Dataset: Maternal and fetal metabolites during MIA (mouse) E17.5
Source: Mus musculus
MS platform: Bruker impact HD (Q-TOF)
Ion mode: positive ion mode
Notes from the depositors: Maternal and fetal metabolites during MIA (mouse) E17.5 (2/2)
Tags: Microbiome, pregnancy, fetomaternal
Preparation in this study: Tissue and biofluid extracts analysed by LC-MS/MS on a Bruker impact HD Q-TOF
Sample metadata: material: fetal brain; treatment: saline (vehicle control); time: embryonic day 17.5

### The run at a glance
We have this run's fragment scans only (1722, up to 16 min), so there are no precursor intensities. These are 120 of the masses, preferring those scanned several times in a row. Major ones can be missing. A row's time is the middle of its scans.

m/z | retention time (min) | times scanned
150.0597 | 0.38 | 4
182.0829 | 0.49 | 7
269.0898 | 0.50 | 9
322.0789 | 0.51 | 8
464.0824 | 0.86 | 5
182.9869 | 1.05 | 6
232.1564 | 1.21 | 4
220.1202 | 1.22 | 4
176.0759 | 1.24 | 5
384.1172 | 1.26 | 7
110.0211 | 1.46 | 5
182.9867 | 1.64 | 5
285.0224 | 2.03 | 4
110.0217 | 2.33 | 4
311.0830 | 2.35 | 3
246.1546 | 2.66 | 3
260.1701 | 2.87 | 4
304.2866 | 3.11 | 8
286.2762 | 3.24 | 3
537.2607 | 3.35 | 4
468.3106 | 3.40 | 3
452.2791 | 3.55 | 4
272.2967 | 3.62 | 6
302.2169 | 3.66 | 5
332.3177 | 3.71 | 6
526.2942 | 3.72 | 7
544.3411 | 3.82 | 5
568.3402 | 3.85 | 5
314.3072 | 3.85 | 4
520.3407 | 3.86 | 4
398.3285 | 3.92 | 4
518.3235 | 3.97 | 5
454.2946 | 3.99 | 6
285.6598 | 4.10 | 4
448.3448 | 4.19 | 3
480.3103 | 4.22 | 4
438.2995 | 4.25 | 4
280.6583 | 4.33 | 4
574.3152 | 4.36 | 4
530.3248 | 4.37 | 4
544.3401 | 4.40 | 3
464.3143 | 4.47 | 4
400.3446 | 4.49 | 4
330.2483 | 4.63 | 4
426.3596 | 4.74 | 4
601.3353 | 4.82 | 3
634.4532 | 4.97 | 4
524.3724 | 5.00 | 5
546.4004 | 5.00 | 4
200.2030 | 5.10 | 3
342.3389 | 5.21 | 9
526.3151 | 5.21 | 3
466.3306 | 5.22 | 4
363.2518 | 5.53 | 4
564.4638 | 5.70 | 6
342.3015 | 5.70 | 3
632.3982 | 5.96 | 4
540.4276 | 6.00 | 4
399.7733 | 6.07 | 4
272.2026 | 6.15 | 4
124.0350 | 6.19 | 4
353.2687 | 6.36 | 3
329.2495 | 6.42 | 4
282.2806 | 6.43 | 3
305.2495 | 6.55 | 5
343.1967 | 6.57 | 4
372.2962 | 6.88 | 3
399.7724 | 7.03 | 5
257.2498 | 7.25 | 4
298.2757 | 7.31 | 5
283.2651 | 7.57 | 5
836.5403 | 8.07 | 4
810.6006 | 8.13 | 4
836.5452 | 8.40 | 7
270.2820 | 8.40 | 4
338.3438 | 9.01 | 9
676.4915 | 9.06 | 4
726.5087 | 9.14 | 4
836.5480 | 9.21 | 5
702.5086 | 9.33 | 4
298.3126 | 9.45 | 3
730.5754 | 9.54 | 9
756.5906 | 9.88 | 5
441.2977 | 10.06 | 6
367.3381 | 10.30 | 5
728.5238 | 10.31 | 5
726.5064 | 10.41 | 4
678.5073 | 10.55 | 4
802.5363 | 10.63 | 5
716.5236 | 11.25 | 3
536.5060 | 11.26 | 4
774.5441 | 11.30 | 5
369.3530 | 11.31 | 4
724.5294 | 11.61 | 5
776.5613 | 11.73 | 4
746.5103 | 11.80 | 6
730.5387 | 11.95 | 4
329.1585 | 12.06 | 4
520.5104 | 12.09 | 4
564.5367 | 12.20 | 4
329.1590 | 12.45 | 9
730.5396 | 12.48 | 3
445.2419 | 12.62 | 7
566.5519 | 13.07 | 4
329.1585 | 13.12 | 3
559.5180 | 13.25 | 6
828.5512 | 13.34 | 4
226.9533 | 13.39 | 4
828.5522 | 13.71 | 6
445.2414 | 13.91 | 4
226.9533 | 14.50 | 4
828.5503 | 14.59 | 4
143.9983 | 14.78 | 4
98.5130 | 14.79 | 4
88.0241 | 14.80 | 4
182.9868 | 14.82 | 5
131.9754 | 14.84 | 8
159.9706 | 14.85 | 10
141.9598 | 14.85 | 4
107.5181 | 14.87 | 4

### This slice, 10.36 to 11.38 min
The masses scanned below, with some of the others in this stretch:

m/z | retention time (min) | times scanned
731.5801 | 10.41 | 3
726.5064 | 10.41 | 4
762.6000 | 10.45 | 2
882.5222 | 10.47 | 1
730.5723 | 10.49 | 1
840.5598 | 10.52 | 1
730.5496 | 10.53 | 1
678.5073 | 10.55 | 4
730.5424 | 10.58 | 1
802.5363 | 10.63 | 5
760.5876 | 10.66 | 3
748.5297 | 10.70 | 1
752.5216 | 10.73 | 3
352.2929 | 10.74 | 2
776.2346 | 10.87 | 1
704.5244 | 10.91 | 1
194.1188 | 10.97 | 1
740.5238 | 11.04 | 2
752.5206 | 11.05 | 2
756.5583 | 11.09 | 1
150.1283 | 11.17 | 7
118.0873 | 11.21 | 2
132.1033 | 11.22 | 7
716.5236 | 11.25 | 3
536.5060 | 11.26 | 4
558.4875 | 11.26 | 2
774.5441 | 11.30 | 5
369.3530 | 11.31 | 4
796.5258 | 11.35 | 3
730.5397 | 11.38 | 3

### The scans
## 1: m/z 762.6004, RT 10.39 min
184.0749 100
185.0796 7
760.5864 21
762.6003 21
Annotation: Fragments are those of a phosphatidylcholine. Mass fits PC 34:0, C42H84NO8P, as [M+H]+.
Fragment ions: 184.0749 C5H15NO4P+; 762.6003 precursor

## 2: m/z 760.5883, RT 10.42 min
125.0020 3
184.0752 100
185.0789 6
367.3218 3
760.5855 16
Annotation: Fragments are those of a phosphatidylcholine. Mass fits PC 34:1, C42H82NO8P, as [M+H]+.
Fragment ions: 184.0752 C5H15NO4P+; 760.5855 precursor

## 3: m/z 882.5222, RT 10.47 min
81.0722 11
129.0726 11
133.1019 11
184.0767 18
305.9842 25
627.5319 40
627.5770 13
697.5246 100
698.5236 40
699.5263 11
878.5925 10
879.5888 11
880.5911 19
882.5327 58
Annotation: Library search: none. No formula scored well. Small ions: 81.0722 C6H9+.

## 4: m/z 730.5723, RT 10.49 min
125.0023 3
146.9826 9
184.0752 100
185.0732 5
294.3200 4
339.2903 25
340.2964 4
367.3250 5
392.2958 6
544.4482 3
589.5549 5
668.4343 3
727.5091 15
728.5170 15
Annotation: Ion formula C41H81NO7P+; adduct and structure open. Class: Glycerophospholipids.
Fragment ions: 184.0752 C5H15NO4P+; 339.2903 C21H39O3+; 367.3250 C23H43O3+

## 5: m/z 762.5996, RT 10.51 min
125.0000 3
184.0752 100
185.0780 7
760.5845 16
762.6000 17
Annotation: Lipid: PC 34:0 (C42H84NO8P, [M+H]+).
Fragment ions: 184.0752 C5H15NO4P+; 762.6000 precursor

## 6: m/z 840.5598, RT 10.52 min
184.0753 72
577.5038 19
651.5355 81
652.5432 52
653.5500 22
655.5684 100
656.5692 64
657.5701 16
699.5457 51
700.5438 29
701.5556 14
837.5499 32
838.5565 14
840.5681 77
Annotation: Best ion formula, uncertain: C49H79NO8P+.
Fragment ions: 184.0753 C5H15NO4P+; 656.5692 C42H74NO4+; 699.5457 C47H71O4+; 700.5438 C43H75NO4P+; 701.5556 C47H73O4+; 840.5681 precursor

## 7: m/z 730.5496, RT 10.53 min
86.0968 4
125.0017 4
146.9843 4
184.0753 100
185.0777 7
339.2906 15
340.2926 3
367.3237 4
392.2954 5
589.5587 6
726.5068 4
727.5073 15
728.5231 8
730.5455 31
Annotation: Ion C40H77NO8P+, likely [M+H]+ of C40H76NO8P; structure open. Class: Glycerophospholipids.
Fragment ions: 86.0968 C5H12N+; 184.0753 C5H15NO4P+; 339.2906 C21H39O3+; 589.5587 C39H73O3+; 730.5455 precursor

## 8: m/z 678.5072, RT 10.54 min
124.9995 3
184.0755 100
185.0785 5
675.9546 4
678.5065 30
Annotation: Fragments are those of a phosphatidylcholine. Mass fits PC 28:0, C36H72NO8P, as [M+H]+. Sum composition; the individual chains are not resolved.

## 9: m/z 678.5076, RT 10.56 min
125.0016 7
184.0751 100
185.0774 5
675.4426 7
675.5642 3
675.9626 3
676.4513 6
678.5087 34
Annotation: [M+H]+ of PC 28:0, C36H72NO8P (rule-based lipid annotation). Only the total of carbons and double bonds is known.
Fragment ions: 125.0016 C2H6O4P+; 184.0751 C5H15NO4P+; 678.5087 precursor

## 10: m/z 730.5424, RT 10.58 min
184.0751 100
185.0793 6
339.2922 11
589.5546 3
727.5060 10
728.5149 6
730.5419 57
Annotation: Ion C40H77NO8P+, likely [M+H]+ of C40H76NO8P; structure open. Class: Glycerophospholipids.
Fragment ions: 184.0751 C5H15NO4P+; 339.2922 C21H39O3+; 730.5419 precursor

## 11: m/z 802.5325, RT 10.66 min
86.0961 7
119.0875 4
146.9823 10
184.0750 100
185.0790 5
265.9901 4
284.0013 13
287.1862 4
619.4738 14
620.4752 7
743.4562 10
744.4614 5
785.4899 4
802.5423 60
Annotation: Ion formula C44H78NNaO8P+; adduct and structure open. Class: Glycerophospholipids.
Fragment ions: 86.0961 C5H12N+; 119.0875 C9H11+; 146.9823 C2H5NaO4P+; 744.4614 C40H68NNaO8P+ (C4H10 lost); 802.5423 precursor

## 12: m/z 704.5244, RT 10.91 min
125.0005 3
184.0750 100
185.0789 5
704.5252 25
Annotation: Ion C38H75NO8P+, likely [M+H]+ of C38H74NO8P; structure open. Class: Glycerophospholipids.
Fragment ions: 184.0750 C5H15NO4P+; 704.5252 precursor

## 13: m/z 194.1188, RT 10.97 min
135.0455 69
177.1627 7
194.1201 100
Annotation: Best ion formula, uncertain: C11H16NO2+. This scan alone may not settle the call.
Fragment ions: 135.0455 C8H7O2+ (C3H9N lost); 194.1201 precursor

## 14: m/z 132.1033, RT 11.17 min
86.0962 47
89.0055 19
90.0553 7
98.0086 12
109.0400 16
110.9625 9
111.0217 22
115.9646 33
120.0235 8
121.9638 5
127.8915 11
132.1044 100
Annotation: Ion C6H14NO2+, likely [M+H]+ of C6H13NO2; structure open.

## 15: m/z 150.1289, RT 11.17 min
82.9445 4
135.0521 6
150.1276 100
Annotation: Best ion formula, uncertain: C10H16N+. This scan alone may not settle the call.

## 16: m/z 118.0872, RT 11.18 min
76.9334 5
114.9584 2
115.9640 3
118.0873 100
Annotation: Best ion formula, uncertain: C5H12NO2+. This scan alone may not settle the call.

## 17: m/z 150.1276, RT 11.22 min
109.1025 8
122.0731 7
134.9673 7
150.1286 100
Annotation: Best ion formula, uncertain: C10H16N+.

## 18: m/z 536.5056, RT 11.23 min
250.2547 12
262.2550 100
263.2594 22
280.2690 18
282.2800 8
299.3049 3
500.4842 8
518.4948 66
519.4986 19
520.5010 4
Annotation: Ion C34H66NO3+, likely [M+H]+ of C34H65NO3; structure open. Class: Sphingolipids.
Fragment ions: 250.2547 C17H32N+; 262.2550 C18H32N+; 282.2800 C18H36NO+; 500.4842 C34H62NO+ (2 H2O lost); 518.4948 C34H64NO2+ (H2O lost)

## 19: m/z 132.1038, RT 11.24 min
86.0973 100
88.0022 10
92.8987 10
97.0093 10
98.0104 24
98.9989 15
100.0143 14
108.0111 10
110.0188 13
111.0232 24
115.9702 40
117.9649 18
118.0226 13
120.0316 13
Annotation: Ion formula C6H14NO2+; adduct and structure open. This scan alone may not settle the call. Some main peaks are unassigned, so the spectrum may be mixed.

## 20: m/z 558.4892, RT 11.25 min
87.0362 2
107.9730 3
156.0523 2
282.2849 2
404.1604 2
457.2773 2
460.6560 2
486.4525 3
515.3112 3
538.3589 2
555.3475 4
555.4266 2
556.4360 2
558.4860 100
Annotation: Appears at about the same time as scan 18, and together they fit one molecule, C34H65NO3, as [M+H]+ there and [M+Na]+ here. That would make the ion C34H65NNaO3+.

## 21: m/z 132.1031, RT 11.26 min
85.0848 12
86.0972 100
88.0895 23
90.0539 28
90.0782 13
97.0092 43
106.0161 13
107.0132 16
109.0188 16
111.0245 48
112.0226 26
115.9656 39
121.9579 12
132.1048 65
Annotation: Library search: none. No formula scored well. Neutral losses: CH2O2 to 86.0972. Small ions: 86.0972 C5H12N+. Commonly read as 86.0972 (leucine or isoleucine immonium), though other structures fit.

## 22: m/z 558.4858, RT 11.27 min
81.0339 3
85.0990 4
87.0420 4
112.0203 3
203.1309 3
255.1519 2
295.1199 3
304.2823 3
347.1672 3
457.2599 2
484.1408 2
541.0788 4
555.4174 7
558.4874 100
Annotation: Comes out with scan 18, and the two masses fit one molecule, C34H65NO3, as [M+H]+ there and [M+Na]+ here. The ion is then C34H65NNaO3+.

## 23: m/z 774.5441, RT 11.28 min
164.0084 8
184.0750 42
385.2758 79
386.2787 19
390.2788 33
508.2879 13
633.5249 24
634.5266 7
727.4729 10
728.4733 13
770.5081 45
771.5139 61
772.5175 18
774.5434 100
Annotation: Ion formula C45H77NO7P+; adduct and structure open.

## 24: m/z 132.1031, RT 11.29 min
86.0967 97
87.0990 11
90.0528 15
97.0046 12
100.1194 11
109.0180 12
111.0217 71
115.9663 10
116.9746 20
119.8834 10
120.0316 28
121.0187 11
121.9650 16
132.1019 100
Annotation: Ion formula C6H14NO2+; adduct and structure open. This scan alone may not settle the call.

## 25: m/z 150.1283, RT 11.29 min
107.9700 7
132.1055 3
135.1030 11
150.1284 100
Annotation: Best ion formula, uncertain: C10H16N+.

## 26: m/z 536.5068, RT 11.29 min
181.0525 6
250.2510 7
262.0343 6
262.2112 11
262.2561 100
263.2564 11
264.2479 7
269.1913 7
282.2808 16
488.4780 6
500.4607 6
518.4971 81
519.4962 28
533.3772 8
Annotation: Ion C34H66NO3+, likely [M+H]+ of C34H65NO3; structure open. Class: Sphingolipids. This scan alone may not settle the call.
Fragment ions: 262.2561 C18H32N+; 282.2808 C18H36NO+; 518.4971 C34H64NO2+ (H2O lost)

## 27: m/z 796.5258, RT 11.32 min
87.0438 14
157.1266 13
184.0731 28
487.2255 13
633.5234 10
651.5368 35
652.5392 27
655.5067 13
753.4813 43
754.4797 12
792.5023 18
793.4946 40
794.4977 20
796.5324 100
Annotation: Best ion formula, uncertain: C45H76NNaO7P+. Another ion of the same compound would help confirm this.
Fragment ions: 87.0438 C4H7O2+; 754.4797 C42H70NNaO7P+ (C3H6 lost); 796.5324 precursor

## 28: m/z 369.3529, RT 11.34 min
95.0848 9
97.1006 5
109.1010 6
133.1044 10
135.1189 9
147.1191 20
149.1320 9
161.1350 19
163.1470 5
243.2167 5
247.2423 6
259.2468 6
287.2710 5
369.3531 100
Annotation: Tentatively Cholesterol, CC(C)CCCC(C)C1CCC2C3CC=C4CC(O)CCC4(C)C3CCC12C or a related isomer (C27H46O, [M+H-H2O]+). Class: Steroids and steroid derivatives.
Candidates for C27H46O [M+H-H2O]+, with the chance of each: 0.22 Cholesterol, CC(C)CCCC(C)C1CCC2C3CC=C4CC(O)CCC4(C)C3CCC12C; 0.04 CCC(C)(C)CC(C)C1CCC2C3CC=C4CC(O)CCC4(C)C3CCC12C; 0.03 Allocholesterol, CC(C)CCCC(C)C1CCC2C3CCC4=CC(O)CCC4(C)C3CCC12C; 0.71 not listed
Fragment ions: 95.0848 C7H11+; 97.1006 C7H13+; 109.1010 C8H13+; 135.1189 C10H15+; 147.1191 C11H15+; 161.1350 C12H17+; 247.2423 C18H31+; 259.2468 C19H31+; 369.3531 precursor

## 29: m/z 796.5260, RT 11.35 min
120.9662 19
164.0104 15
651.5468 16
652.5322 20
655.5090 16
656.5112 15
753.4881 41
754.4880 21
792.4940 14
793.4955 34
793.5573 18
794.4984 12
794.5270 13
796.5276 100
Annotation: Best ion formula, uncertain: C45H76NNaO7P+. Another ion of the same compound would help confirm this.

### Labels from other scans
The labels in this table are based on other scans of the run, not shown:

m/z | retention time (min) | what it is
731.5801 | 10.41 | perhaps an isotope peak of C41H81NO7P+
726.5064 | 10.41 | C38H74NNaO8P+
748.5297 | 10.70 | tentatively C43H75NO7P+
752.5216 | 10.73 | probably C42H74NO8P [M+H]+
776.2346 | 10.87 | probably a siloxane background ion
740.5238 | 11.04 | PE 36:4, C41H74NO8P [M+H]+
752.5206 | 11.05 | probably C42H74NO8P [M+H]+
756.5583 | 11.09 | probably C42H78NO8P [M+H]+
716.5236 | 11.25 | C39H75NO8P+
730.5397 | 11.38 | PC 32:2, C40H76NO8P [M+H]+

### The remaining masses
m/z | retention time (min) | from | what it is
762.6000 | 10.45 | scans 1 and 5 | PC 34:0, C42H84NO8P [M+H]+
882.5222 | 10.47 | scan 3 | no label
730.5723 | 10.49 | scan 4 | C41H81NO7P+
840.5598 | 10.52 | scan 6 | tentatively C49H79NO8P+
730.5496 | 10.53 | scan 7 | probably C40H76NO8P [M+H]+
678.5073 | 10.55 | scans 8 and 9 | PC 28:0, C36H72NO8P [M+H]+
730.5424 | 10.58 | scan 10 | probably C40H76NO8P [M+H]+
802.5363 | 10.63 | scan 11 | C44H78NNaO8P+
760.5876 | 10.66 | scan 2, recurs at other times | PC 34:1, C42H82NO8P [M+H]+ (perhaps background, or a peak's tail)
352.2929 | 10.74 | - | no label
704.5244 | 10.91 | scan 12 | probably C38H74NO8P [M+H]+
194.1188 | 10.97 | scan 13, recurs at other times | tentatively C11H16NO2+ (perhaps background, or a peak's tail)
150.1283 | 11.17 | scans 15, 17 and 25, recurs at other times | tentatively C10H16N+ (perhaps background, or a peak's tail)
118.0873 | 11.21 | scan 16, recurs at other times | tentatively C5H12NO2+ (perhaps background, or a peak's tail)
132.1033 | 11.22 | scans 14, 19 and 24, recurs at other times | probably C6H13NO2 [M+H]+ (perhaps background, or a peak's tail)
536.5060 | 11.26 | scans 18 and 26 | probably C34H65NO3 [M+H]+
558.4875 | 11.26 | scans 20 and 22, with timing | probably [M+Na]+ of the molecule that gives 536.5060 (C34H65NO3)
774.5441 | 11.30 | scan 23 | probably C45H77NO7P+
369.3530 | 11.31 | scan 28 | tentatively Cholesterol or an isomer, C27H46O [M+H-H2O]+
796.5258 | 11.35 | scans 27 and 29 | tentatively C45H76NNaO7P+

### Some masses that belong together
- At 11.26 min, 2 masses probably come from one molecule, C34H65NO3: 536.5060 [M+H]+ and 558.4875 [M+Na]+.